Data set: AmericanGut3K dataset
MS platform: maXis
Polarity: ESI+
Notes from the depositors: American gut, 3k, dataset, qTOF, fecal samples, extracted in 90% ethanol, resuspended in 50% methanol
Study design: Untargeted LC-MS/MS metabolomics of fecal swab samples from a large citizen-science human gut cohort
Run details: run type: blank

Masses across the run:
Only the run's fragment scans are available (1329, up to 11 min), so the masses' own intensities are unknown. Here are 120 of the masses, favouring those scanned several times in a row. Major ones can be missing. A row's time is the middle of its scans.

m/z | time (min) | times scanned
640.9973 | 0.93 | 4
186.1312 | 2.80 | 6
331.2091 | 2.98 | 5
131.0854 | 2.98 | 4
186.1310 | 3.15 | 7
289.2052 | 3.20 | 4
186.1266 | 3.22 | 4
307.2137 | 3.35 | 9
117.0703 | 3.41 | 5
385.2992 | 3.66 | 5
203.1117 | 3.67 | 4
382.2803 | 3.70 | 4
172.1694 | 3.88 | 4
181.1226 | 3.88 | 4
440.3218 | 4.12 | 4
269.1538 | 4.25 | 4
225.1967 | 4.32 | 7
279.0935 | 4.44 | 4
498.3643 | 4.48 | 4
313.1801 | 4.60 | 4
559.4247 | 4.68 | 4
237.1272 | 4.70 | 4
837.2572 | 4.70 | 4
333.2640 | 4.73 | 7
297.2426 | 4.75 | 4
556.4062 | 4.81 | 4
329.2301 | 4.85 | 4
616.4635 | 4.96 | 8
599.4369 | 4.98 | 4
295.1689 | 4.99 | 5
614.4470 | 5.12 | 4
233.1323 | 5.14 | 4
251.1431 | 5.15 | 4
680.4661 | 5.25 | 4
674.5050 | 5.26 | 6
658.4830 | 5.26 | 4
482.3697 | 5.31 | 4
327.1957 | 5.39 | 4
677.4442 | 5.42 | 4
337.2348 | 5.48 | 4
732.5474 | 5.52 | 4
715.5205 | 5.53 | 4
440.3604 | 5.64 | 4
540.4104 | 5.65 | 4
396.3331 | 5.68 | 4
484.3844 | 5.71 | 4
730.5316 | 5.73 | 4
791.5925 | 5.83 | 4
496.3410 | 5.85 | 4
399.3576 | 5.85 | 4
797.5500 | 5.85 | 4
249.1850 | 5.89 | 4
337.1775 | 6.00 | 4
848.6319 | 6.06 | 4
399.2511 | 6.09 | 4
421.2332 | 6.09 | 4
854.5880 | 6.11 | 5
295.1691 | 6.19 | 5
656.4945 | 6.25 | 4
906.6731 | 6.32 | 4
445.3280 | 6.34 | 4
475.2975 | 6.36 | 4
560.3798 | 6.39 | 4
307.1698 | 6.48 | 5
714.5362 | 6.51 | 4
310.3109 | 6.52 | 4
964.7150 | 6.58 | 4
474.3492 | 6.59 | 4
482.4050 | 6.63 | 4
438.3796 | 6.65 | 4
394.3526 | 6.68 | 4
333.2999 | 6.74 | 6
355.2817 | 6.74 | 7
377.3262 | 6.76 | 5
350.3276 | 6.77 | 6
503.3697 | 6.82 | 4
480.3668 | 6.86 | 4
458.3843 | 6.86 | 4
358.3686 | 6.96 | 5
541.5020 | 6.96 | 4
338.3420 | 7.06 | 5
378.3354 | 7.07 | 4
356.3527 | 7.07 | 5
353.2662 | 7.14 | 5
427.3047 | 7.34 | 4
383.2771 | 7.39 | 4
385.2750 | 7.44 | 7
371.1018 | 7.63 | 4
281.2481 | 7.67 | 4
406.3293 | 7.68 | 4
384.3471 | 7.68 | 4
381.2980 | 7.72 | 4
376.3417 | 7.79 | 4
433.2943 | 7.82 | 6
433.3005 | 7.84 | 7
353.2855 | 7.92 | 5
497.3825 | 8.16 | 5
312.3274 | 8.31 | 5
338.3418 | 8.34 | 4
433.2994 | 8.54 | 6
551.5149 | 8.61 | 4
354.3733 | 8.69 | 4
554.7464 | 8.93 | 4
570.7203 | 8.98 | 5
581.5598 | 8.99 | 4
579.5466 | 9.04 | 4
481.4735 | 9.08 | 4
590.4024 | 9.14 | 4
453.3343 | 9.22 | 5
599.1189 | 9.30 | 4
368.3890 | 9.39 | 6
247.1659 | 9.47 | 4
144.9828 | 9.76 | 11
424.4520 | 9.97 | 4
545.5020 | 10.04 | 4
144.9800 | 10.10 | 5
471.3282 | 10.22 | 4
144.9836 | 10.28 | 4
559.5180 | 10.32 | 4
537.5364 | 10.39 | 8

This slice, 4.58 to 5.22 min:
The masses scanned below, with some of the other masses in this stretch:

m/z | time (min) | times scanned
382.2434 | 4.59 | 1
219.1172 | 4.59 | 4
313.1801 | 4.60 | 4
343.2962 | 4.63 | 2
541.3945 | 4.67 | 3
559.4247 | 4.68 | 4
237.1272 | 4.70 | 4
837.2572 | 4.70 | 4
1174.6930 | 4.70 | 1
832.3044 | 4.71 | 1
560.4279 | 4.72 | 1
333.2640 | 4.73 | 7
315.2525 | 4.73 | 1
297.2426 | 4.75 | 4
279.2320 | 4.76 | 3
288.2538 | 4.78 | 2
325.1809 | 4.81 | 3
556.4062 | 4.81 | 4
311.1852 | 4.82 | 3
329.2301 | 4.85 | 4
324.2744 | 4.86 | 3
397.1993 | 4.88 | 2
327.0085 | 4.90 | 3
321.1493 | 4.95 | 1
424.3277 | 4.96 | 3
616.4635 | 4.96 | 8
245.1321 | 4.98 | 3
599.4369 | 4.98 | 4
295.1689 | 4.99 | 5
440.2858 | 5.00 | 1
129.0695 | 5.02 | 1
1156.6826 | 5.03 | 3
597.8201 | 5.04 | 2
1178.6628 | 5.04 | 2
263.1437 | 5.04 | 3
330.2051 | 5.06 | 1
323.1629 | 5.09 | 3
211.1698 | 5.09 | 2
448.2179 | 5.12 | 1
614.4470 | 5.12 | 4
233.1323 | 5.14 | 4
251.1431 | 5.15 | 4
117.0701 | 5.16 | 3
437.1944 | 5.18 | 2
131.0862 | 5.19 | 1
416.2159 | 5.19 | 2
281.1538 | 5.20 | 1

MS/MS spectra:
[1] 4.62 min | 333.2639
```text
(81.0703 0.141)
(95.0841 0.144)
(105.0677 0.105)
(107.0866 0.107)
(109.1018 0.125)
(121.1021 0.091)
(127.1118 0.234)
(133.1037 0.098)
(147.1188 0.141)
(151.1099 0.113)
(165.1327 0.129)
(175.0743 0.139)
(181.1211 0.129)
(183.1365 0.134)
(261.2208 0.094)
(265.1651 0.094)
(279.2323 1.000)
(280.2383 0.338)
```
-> Neutral losses: 3 H2O to 279.2323. Peaks explained: 279.2323 C18H31O2+, 127.1118 C8H15O+. Best ion formula, uncertain: C18H37O5+. Confidence 0.62. Likely class: Fatty Acyls.

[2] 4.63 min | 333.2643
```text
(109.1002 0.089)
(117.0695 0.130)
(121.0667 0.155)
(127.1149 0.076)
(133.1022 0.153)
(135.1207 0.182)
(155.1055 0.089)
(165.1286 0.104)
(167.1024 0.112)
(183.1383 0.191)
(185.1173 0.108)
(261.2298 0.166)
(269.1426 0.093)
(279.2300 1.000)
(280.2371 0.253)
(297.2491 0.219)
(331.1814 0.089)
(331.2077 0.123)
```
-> Best ion formula, uncertain: C18H37O5+.

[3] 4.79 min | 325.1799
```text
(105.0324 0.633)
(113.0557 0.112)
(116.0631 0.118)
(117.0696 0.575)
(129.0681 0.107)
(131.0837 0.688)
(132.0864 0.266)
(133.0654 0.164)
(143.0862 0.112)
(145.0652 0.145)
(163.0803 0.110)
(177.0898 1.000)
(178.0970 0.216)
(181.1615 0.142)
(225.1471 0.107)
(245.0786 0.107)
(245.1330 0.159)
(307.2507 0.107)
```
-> Best ion formula, uncertain: C21H25O3+. Confidence 0.80.

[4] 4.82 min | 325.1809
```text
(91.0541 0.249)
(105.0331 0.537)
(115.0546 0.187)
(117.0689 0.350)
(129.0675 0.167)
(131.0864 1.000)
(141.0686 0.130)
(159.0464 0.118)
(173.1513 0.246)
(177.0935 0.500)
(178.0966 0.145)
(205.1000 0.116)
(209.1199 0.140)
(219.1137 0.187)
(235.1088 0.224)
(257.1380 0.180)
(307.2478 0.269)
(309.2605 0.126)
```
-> Peaks explained: 205.1000 C16H13+, 141.0686 C11H9+, 117.0689 C9H9+, 115.0546 C9H7+, 105.0331 C7H5O+, 91.0541 C7H7+. Best ion formula, uncertain: C21H25O3+.

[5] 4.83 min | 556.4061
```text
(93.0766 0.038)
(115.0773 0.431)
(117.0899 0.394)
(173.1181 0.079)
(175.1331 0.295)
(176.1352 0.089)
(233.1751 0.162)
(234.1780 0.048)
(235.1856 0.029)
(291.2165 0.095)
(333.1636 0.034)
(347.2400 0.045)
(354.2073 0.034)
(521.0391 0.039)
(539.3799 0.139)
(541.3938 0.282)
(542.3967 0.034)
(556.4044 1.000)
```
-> Neutral losses: NH3 to 539.3799. Best ion formula, uncertain: C27H58NO10+. This ion alone may not settle the call. Confidence 0.64.

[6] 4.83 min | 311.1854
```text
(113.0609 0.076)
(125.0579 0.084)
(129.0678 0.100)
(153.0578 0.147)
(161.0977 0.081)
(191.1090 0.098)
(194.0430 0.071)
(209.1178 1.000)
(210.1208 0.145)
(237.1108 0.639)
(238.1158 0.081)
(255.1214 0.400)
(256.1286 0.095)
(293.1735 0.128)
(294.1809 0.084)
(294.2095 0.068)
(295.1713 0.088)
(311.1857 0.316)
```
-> Neutral losses: H2O to 293.1735, C4H8 to 255.1214. Assigned product ions: 293.1735 C17H25O4+, 255.1214 C13H19O5+, 237.1108 C13H17O4+, 209.1178 C12H17O3+. Best ion formula, uncertain: C17H27O5+. Confidence 0.59.

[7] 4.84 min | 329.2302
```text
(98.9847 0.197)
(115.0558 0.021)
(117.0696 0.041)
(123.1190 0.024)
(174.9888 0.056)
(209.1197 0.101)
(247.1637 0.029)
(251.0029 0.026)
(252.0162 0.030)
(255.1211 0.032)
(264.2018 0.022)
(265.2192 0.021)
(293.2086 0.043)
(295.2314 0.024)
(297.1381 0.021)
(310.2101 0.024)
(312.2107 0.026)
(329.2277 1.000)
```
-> Neutral losses: 2 H2O to 293.2086. Low-mass fragments fit 117.0696 C9H9+. No formula scored well. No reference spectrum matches.

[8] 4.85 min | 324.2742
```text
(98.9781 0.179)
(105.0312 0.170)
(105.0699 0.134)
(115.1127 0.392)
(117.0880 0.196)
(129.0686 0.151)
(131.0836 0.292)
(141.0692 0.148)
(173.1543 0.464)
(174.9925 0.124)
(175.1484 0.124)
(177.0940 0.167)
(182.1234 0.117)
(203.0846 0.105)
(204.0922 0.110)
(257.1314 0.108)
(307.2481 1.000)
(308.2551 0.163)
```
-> Neutral losses: NH3 to 307.2481. Best ion formula, uncertain: C16H38NO5+.

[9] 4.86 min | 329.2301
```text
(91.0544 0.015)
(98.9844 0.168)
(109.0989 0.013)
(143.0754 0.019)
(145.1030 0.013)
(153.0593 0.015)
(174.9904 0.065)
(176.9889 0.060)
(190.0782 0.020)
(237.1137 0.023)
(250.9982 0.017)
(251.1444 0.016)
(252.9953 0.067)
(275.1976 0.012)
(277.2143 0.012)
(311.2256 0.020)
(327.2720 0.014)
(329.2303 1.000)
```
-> Best ion formula, uncertain: C18H33O5+. This scan alone may not settle the call.

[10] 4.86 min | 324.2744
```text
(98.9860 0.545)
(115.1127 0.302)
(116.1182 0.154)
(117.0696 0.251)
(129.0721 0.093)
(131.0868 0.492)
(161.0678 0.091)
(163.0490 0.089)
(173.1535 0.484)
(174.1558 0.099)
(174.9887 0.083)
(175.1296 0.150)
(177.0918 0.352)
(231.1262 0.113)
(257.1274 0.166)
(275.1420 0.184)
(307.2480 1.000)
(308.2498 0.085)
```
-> Neutral losses: NH3 to 307.2480. Best ion formula, uncertain: C16H38NO5+. The call may need more than this one scan.

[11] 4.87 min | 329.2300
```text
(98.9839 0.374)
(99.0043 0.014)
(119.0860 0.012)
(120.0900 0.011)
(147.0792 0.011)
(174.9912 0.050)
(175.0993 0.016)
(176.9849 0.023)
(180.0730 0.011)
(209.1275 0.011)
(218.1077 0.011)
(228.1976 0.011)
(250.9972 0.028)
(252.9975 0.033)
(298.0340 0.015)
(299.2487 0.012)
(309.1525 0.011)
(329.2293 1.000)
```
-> Best ion formula, uncertain: C18H33O5+. This scan alone may not settle the call.

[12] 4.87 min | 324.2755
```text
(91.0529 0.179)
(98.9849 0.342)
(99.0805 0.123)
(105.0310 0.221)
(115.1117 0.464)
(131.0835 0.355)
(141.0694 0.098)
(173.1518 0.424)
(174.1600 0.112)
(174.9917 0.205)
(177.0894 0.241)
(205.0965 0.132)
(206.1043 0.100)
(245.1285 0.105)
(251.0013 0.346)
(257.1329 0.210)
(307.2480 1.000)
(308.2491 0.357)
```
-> Neutral losses: NH3 to 307.2480. Low-mass fragments fit 174.1600 C8H20N3O+, 99.0805 C6H11O+. Ranked ion formulas (unconfirmed): C17H34N5O+ 0.59. If right, neutral C17H33N5O, [M+H]+. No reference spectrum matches.

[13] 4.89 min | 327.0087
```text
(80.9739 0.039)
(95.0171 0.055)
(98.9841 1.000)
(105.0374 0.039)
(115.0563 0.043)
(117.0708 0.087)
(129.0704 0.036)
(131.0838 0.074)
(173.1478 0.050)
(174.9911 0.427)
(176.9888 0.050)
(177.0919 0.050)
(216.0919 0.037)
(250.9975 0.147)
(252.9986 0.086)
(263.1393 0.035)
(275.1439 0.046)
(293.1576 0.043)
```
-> Ion C9H19Cl3O4P+, likely [M+H]+ of C9H18Cl3O4P; structure open.

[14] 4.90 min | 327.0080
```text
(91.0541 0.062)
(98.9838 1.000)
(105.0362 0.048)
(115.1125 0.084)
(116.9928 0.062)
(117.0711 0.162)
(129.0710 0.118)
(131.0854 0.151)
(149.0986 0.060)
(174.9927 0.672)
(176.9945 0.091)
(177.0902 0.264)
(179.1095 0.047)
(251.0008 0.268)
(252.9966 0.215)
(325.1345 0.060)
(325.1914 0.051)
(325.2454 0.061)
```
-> [M+H]+ of C9H18Cl3O4P; a weak lead is Tris(1-chloro-2-propyl)phosphate, CC(CCl)OP(=O)(OC(C)CCl)OC(C)CCl or something close to it.

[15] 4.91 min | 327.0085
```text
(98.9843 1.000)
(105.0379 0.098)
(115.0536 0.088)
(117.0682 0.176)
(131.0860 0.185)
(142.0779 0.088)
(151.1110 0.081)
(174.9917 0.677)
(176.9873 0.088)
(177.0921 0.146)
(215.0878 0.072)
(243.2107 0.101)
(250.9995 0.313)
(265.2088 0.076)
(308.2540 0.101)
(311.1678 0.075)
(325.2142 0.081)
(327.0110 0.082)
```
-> Ion formula C9H19Cl3O4P+; adduct and structure open.

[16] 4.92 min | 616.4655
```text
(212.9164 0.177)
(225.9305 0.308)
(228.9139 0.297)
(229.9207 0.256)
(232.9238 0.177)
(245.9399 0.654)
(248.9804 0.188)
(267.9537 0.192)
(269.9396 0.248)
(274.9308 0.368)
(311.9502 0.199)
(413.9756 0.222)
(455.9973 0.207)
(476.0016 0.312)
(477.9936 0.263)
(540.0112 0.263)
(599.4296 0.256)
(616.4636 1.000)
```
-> Ion formula C30H66NO11+; adduct and structure open. This scan alone may not settle the call. Much of the strong signal is not assigned to this ion.

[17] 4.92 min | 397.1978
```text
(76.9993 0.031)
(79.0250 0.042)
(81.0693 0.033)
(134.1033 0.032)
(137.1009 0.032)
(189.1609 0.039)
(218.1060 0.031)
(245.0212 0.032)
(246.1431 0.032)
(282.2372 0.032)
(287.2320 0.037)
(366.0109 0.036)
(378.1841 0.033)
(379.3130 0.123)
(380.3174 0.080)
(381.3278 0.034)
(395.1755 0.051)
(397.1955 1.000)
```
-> Low-mass fragments fit 81.0693 C6H9+. No formula scored well. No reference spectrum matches.

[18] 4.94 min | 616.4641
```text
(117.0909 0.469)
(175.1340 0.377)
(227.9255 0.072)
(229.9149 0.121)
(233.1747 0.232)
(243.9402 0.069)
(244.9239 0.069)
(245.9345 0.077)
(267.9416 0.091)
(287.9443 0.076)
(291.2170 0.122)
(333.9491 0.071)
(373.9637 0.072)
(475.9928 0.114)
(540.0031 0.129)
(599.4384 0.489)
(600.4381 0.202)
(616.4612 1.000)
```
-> Neutral losses: NH3 to 599.4384. Assigned product ions: 599.4384 C30H63O11+, 291.2170 C15H31O5+, 233.1747 C12H25O4+, 117.0909 C6H13O2+. [M+NH4]+ of C30H62O11, probably PPG (10), CC(O)COC(C)COC(C)COC(C)COC(C)COC(C)COC(C)COC(C)COC(C)COC(C)CO.

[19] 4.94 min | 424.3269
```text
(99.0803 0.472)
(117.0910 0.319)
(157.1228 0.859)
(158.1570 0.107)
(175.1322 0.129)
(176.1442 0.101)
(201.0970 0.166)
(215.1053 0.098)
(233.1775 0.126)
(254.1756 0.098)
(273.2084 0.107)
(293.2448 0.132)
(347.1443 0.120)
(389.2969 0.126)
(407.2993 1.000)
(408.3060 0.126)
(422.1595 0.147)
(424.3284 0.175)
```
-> Neutral losses: NH3 to 407.2993. Assigned product ions: 407.2993 C21H43O7+, 175.1322 C9H19O3+, 157.1228 C9H17O2+, 117.0910 C6H13O2+, 99.0803 C6H11O+. Best ion formula, uncertain: C21H46NO7+. Confidence 0.67.

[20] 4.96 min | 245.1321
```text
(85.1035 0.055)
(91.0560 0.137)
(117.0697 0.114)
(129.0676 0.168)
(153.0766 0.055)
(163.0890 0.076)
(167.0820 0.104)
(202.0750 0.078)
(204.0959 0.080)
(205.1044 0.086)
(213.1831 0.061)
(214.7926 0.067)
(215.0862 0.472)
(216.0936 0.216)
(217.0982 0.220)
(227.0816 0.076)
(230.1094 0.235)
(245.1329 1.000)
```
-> Ion formula C19H17+; adduct and structure open.

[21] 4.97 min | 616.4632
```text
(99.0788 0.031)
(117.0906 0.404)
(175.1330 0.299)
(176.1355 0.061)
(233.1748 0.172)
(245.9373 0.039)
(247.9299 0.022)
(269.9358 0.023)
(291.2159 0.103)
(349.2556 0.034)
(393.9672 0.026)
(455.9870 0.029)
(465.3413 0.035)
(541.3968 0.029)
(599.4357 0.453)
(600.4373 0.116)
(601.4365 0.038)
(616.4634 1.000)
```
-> Neutral losses: NH3 to 599.4357. [M+NH4]+ of C30H62O11, probably PPG (10), CC(O)COC(C)COC(C)COC(C)COC(C)COC(C)COC(C)COC(C)COC(C)COC(C)CO. Confidence 0.73. Likely class: Organooxygen compounds.
Possible structures for C30H62O11 [M+NH4]+ (probability):
  PPG (10), CC(O)COC(C)COC(C)COC(C)COC(C)COC(C)COC(C)COC(C)COC(C)COC(C)CO: 0.73
  CC(O)COC(C)COC(C)COC(C)COC(C)COCC(C)OCC(C)OCC(C)OCC(C)OCC(C)O: 0.07
  something else: 0.20

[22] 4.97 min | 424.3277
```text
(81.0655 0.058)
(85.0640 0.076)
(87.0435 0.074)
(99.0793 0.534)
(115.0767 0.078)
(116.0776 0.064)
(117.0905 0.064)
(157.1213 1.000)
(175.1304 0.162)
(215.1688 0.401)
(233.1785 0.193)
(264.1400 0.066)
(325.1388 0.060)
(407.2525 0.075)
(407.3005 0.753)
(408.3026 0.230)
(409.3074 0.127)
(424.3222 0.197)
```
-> Neutral losses: NH3 to 407.3005. Low-mass fragments fit 87.0435 C4H7O2+. Ranked ion formulas (unconfirmed): C21H46NO7+ 0.66. If right, neutral C21H42O7, [M+NH4]+. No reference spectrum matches.

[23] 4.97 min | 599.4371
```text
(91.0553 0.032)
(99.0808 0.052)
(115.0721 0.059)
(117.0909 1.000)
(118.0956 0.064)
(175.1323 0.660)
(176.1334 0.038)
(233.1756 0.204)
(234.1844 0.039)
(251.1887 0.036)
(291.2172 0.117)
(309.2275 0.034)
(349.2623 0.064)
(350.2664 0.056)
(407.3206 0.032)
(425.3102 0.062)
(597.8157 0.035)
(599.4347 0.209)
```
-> Elutes with scan 18, and together they fit one molecule, C30H62O11, as [M+NH4]+ there and [M+H]+ here. [M+H]+ of C30H62O11: PPG (10), CC(O)COC(C)COC(C)COC(C)COC(C)COC(C)COC(C)COC(C)COC(C)COC(C)CO, or an isomer much like it. Confidence 0.93. Likely class: Organooxygen compounds.
Possible structures for C30H62O11 [M+H]+ (probability):
  PPG (10), CC(O)COC(C)COC(C)COC(C)COC(C)COC(C)COC(C)COC(C)COC(C)COC(C)CO: 0.42
  CC(O)COC(C)COC(C)COC(C)COC(C)COCC(C)OCC(C)OCC(C)OCC(C)OCC(C)O: 0.13
  something else: 0.45

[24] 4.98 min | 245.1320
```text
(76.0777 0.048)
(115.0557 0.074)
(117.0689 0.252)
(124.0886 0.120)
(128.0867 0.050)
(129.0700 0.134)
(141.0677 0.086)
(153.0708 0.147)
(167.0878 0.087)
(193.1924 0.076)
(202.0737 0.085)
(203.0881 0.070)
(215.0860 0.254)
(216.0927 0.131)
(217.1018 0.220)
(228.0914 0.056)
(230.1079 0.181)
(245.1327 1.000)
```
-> Ion formula C19H17+; adduct and structure open.

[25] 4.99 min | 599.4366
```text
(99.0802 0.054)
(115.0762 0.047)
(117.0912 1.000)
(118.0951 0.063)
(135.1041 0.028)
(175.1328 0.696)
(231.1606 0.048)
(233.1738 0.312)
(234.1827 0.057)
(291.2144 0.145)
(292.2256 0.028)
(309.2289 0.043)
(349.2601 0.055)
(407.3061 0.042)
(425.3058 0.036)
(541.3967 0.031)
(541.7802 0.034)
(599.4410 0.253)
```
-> Appears at about the same time as scan 18, and together they fit one molecule, C30H62O11, as [M+NH4]+ there and [M+H]+ here. [M+H]+ of C30H62O11: PPG (10), CC(O)COC(C)COC(C)COC(C)COC(C)COC(C)COC(C)COC(C)COC(C)COC(C)CO, or an isomer much like it. Confidence 0.95. Likely class: Organooxygen compounds.
Possible structures for C30H62O11 [M+H]+ (probability):
  PPG (10), CC(O)COC(C)COC(C)COC(C)COC(C)COC(C)COC(C)COC(C)COC(C)COC(C)CO: 0.43
  CC(O)COC(C)COC(C)COC(C)COC(C)COCC(C)OCC(C)OCC(C)OCC(C)OCC(C)O: 0.13
  something else: 0.44

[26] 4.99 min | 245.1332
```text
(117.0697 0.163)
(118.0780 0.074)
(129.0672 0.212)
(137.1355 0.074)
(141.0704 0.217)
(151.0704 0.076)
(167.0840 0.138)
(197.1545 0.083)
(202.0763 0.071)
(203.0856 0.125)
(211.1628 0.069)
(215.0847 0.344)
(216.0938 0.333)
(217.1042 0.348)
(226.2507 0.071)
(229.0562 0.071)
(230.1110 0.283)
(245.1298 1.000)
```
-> Neutral losses: C3H6 to 203.0856. Low-mass fragments fit 141.0704 C11H9+. No formula scored well. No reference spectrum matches.

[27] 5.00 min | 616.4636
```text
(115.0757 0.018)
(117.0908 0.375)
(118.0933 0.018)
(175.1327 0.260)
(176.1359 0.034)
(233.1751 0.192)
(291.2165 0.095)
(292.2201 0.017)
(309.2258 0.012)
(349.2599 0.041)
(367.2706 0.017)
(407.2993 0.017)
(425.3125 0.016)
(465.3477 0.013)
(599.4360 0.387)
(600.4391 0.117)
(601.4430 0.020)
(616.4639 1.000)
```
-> Neutral losses: NH3 to 599.4360. [M+NH4]+ of C30H62O11, probably PPG (10), CC(O)COC(C)COC(C)COC(C)COC(C)COC(C)COC(C)COC(C)COC(C)COC(C)CO. Confidence 0.79. Likely class: Organooxygen compounds.
Possible structures for C30H62O11 [M+NH4]+ (probability):
  PPG (10), CC(O)COC(C)COC(C)COC(C)COC(C)COC(C)COC(C)COC(C)COC(C)COC(C)CO: 0.79
  CC(O)COC(C)COC(C)COC(C)COC(C)COCC(C)OCC(C)OCC(C)OCC(C)OCC(C)O: 0.03
  something else: 0.18

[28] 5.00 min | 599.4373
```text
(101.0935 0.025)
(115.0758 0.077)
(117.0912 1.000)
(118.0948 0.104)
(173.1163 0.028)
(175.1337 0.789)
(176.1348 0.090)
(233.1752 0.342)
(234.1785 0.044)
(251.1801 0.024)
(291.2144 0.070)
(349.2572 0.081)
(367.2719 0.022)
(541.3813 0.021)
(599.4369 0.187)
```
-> Comes out with scan 18, and the two masses fit one molecule, C30H62O11, as [M+NH4]+ there and [M+H]+ here. Fragments: 349.2572 C18H37O6+, 291.2144 C15H31O5+, 233.1752 C12H25O4+, 117.0912 C6H13O2+, 115.0758 C6H11O2+. [M+H]+ of C30H62O11: PPG (10), CC(O)COC(C)COC(C)COC(C)COC(C)COC(C)COC(C)COC(C)COC(C)COC(C)CO, or an isomer much like it. Confidence 0.93. Likely class: Organooxygen compounds.
Possible structures for C30H62O11 [M+H]+ (probability):
  PPG (10), CC(O)COC(C)COC(C)COC(C)COC(C)COC(C)COC(C)COC(C)COC(C)COC(C)CO: 0.49
  CC(O)COC(C)COC(C)COC(C)COC(C)COCC(C)OCC(C)OCC(C)OCC(C)OCC(C)O: 0.09
  something else: 0.42

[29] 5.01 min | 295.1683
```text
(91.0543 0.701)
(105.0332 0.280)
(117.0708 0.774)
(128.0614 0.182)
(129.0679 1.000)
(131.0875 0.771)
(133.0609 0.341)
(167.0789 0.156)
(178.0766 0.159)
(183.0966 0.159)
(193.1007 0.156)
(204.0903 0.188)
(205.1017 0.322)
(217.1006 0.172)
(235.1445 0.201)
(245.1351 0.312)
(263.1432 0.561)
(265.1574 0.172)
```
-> Neutral losses: CH2O to 265.1574. Best ion formula, uncertain: C20H23O2+. Much of the strong signal is not assigned to this ion.

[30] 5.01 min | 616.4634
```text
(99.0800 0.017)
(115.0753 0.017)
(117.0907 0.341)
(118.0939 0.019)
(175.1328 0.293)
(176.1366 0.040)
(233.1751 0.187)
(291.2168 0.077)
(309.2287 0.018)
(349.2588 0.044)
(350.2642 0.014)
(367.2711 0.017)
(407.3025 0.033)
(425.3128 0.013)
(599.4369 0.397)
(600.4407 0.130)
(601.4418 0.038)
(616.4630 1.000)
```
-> Neutral losses: NH3 to 599.4369. Fragments: 599.4369 C30H63O11+, 117.0907 C6H13O2+. [M+NH4]+ of C30H62O11, probably PPG (10), CC(O)COC(C)COC(C)COC(C)COC(C)COC(C)COC(C)COC(C)COC(C)COC(C)CO. Confidence 0.75. Likely class: Organooxygen compounds.
Possible structures for C30H62O11 [M+NH4]+ (probability):
  PPG (10), CC(O)COC(C)COC(C)COC(C)COC(C)COC(C)COC(C)COC(C)COC(C)COC(C)CO: 0.75
  CC(O)COC(C)COC(C)COC(C)COC(C)COCC(C)OCC(C)OCC(C)OCC(C)OCC(C)O: 0.07
  something else: 0.18

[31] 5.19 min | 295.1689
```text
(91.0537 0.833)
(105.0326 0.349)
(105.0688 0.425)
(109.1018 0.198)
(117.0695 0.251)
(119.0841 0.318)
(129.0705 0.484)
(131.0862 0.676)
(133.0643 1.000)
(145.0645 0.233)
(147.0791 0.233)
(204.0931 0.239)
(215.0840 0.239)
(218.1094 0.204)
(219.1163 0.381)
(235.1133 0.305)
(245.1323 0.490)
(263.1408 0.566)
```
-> Best ion formula, uncertain: C20H23O2+. Confidence 0.86.

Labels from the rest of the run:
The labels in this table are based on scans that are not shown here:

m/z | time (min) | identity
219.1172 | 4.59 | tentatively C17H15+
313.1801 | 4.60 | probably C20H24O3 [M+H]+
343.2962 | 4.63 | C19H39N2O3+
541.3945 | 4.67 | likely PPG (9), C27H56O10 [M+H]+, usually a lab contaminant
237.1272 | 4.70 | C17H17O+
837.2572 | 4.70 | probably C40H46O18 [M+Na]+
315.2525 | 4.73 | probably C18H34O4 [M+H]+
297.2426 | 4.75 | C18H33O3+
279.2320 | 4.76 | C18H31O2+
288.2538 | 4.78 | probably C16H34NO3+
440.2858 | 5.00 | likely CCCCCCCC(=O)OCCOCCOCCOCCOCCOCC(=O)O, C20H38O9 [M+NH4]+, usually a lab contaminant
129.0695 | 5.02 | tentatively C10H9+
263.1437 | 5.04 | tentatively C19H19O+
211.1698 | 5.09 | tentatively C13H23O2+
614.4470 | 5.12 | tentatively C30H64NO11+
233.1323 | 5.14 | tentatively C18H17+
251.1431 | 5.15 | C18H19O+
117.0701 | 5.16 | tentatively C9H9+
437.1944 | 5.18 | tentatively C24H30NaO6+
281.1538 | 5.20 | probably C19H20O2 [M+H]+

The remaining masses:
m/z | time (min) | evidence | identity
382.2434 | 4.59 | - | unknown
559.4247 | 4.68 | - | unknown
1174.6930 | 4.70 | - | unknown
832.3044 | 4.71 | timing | probably [M+NH4]+ of the molecule that gives 837.2572 (C40H46O18)
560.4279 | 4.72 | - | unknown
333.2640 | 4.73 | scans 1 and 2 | tentatively C18H37O5+
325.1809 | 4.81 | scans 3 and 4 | tentatively C21H25O3+
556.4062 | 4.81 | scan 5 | tentatively C27H58NO10+
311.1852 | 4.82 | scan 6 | tentatively C17H27O5+
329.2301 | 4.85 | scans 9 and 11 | tentatively C18H33O5+
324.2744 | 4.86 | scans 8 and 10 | tentatively C16H38NO5+
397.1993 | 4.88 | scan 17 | unknown
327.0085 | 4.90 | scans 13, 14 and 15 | tentatively Tris(1-chloro-2-propyl)phosphate or an isomer, C9H18Cl3O4P [M+H]+, usually a lab contaminant
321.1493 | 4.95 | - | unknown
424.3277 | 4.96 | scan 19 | tentatively C21H46NO7+
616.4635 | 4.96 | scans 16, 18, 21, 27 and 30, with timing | probably [M+NH4]+ of the molecule that gives 599.4369 (PPG (10) or an isomer), usually a lab contaminant
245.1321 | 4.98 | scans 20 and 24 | probably C19H17+
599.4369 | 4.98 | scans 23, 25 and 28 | PPG (10) or an isomer, C30H62O11 [M+H]+, usually a lab contaminant
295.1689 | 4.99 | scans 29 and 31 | tentatively C20H23O2+ (the spectrum may be mixed)
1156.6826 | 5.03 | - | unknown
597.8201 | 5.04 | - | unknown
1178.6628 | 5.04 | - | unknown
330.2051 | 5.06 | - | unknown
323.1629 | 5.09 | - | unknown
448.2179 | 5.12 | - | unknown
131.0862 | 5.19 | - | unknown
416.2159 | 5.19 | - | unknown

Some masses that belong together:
- At 4.70 min, 2 masses probably come from one molecule, C40H46O18: 837.2572 [M+Na]+ and 832.3044 [M+NH4]+.
- At 4.98 min, 2 masses probably come from one molecule, PPG (10) or an isomer (C30H62O11), usually a lab contaminant: 599.4369 [M+H]+ and 616.4635 [M+NH4]+.